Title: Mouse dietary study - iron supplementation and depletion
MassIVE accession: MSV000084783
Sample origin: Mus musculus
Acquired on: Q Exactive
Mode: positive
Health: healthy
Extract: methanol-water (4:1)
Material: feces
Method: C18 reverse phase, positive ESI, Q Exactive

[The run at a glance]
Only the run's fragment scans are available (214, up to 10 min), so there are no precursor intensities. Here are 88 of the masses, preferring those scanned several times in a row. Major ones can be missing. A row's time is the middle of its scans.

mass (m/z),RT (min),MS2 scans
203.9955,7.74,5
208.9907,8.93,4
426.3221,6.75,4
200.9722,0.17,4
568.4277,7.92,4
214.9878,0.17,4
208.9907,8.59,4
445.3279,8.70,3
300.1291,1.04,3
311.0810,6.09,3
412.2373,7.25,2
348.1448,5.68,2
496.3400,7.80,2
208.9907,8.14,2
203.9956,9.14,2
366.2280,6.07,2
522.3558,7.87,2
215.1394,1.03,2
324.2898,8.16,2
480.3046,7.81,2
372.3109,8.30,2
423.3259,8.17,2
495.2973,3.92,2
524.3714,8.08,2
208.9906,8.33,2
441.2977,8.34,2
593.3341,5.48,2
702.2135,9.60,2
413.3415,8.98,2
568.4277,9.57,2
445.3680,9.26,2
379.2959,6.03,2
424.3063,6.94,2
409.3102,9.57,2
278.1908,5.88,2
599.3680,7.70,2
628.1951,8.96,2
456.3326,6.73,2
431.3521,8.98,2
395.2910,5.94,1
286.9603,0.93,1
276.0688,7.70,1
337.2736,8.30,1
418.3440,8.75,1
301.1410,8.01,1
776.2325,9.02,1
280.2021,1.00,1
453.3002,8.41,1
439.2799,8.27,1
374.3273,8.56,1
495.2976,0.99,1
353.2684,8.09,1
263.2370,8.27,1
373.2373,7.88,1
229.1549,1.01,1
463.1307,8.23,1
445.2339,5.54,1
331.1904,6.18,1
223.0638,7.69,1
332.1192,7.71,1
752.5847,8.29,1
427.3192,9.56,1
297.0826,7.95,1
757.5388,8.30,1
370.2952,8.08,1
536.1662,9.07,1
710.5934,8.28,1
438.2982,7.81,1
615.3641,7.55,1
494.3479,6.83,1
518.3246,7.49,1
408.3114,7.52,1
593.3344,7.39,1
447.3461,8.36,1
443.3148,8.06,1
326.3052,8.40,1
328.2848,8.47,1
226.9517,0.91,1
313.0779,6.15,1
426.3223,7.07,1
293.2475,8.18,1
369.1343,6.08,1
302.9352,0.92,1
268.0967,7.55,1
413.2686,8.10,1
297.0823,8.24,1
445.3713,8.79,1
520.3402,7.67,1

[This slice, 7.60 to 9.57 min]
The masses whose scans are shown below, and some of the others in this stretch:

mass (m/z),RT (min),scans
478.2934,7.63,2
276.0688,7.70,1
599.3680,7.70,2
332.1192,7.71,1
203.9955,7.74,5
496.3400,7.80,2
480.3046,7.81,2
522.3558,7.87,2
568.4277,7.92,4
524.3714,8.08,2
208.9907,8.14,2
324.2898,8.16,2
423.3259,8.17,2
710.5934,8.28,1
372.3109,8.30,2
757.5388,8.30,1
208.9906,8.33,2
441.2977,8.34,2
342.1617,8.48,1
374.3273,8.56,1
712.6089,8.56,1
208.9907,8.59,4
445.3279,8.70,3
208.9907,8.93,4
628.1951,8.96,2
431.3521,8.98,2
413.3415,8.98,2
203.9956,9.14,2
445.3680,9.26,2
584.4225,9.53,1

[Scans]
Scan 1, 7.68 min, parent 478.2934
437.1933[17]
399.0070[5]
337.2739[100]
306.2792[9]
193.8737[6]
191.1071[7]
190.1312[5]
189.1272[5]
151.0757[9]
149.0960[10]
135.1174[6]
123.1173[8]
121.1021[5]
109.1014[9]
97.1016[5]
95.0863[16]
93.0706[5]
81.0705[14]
Lipid: LPE 18:2 (C23H44NO7P, [M+H]+).
Annotated peaks:
  337.2739 C21H37O3+ (C2H8NO4P lost)
  306.2792 C20H36NO+ (C3H9O6P lost)
  191.1071 C12H15O2+
  189.1272 C13H17O+
  151.0757 C9H11O2+
  149.0960 C10H13O+
  135.1174 C10H15+
  123.1173 C9H15+
  121.1021 C9H13+
  109.1014 C8H13+
  97.1016 C7H13+
  95.0863 C7H11+
  93.0706 C7H9+
  81.0705 C6H9+

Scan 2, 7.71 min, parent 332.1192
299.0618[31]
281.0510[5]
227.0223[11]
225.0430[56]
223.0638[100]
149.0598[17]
Likely siloxane background ion.

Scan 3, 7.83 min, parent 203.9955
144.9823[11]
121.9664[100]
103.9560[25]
Likely inorganic or metal-containing ion.

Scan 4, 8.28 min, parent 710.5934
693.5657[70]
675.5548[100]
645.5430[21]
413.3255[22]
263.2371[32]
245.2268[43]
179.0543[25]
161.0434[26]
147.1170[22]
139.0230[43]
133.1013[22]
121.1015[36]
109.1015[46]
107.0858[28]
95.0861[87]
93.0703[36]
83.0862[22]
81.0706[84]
Ion formula probably C42H80NO7+.
Annotated peaks:
  693.5657 C42H77O7+ (NH3 lost)
  675.5548 C42H75O6+ (H2O + NH3 lost)
  413.3255 C24H45O5+
  263.2371 C18H31O+
  245.2268 C18H29+
  147.1170 C11H15+
  133.1013 C10H13+
  121.1015 C9H13+
  109.1015 C8H13+
  107.0858 C8H11+
  95.0861 C7H11+
  93.0703 C7H9+
  83.0862 C6H11+
  81.0706 C6H9+

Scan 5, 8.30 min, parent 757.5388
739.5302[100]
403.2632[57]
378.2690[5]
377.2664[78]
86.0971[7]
Precursor loses H2O to 739.5302. Small ions: 86.0971 C5H12N+. Formula candidates: C44H73N2O8+, score 0.26. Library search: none.

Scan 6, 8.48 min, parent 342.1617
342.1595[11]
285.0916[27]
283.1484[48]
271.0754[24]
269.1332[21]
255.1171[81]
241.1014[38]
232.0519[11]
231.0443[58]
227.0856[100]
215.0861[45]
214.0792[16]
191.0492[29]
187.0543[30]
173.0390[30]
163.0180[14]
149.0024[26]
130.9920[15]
Formula candidates: C19H21FN3O2+, score 0.10. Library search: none.

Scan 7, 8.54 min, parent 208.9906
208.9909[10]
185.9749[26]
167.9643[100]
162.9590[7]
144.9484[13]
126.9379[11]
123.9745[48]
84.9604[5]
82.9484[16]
Likely inorganic or metal-containing ion.

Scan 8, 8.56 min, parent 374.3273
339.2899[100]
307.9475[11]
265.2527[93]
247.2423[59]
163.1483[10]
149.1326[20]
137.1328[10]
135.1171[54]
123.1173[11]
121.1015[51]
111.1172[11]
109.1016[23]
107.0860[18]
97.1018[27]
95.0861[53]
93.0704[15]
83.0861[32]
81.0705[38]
A weak lead: MG 18:1, C21H40O4, [M+NH4]+.
Annotated peaks:
  339.2899 C21H39O3+ (H2O + NH3 lost)
  265.2527 C18H33O+
  247.2423 C18H31+
  163.1483 C12H19+
  149.1326 C11H17+
  137.1328 C10H17+
  135.1171 C10H15+
  123.1173 C9H15+
  121.1015 C9H13+
  111.1172 C8H15+
  109.1016 C8H13+
  107.0860 C8H11+
  97.1018 C7H13+
  95.0861 C7H11+
  93.0704 C7H9+
  83.0861 C6H11+
  81.0705 C6H9+

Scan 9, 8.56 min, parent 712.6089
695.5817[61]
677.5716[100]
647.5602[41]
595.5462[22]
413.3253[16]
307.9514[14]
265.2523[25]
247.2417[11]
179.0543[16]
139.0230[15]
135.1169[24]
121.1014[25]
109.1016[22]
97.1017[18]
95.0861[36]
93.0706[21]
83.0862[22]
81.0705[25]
Ion formula probably C42H82NO7+.
Annotated peaks:
  695.5817 C42H79O7+ (NH3 lost)
  677.5716 C42H77O6+ (H2O + NH3 lost)
  647.5602 C41H75O5+
  595.5462 C41H71O2+
  265.2523 C18H33O+
  247.2417 C18H31+
  135.1169 C10H15+
  121.1014 C9H13+
  109.1016 C8H13+
  97.1017 C7H13+
  95.0861 C7H11+
  93.0706 C7H9+
  83.0862 C6H11+
  81.0705 C6H9+

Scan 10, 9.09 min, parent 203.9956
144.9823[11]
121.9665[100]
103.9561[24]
Likely inorganic or metal-containing ion.

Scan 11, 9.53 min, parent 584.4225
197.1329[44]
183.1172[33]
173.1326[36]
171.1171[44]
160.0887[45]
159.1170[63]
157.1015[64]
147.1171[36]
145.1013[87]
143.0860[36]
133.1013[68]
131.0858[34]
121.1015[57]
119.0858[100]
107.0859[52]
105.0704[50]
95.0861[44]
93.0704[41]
Small ions: 173.1326 C13H17+, 171.1171 C13H15+, 159.1170 C12H15+, 157.1015 C12H13+, 147.1171 C11H15+, 145.1013 C11H13+, 143.0860 C11H11+, 133.1013 C10H13+, 131.0858 C10H11+, 121.1015 C9H13+, 119.0858 C9H11+, 107.0859 C8H11+, 105.0704 C8H9+, 95.0861 C7H11+, 93.0704 C7H9+. Formula candidates: C36H59NO3P+, score 0.12. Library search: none.

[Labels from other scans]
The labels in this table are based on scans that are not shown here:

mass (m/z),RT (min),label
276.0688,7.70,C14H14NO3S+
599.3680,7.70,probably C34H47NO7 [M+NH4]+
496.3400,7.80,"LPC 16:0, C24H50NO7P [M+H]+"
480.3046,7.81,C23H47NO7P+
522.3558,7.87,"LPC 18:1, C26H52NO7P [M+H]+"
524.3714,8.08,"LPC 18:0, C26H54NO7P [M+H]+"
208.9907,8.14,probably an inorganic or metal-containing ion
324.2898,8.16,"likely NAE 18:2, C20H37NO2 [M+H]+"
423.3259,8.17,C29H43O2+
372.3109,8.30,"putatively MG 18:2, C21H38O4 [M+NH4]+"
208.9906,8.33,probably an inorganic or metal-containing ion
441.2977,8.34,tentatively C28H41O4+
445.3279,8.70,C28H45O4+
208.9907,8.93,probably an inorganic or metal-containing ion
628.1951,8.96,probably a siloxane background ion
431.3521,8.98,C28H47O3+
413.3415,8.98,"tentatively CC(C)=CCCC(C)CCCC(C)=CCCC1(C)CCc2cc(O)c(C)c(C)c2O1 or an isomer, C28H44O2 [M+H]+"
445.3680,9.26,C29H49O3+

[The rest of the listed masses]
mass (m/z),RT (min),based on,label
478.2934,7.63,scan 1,"LPE 18:2, C23H44NO7P [M+H]+"
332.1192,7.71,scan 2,probably a siloxane background ion
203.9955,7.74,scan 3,probably an inorganic or metal-containing ion
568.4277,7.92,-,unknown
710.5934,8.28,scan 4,tentatively C42H80NO7+
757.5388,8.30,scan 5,unknown
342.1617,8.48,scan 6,unknown
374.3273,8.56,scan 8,"tentatively MG 18:1, C21H40O4 [M+NH4]+"
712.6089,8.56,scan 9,tentatively C42H82NO7+
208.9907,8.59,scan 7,probably an inorganic or metal-containing ion
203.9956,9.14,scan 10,probably an inorganic or metal-containing ion
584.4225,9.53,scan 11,unknown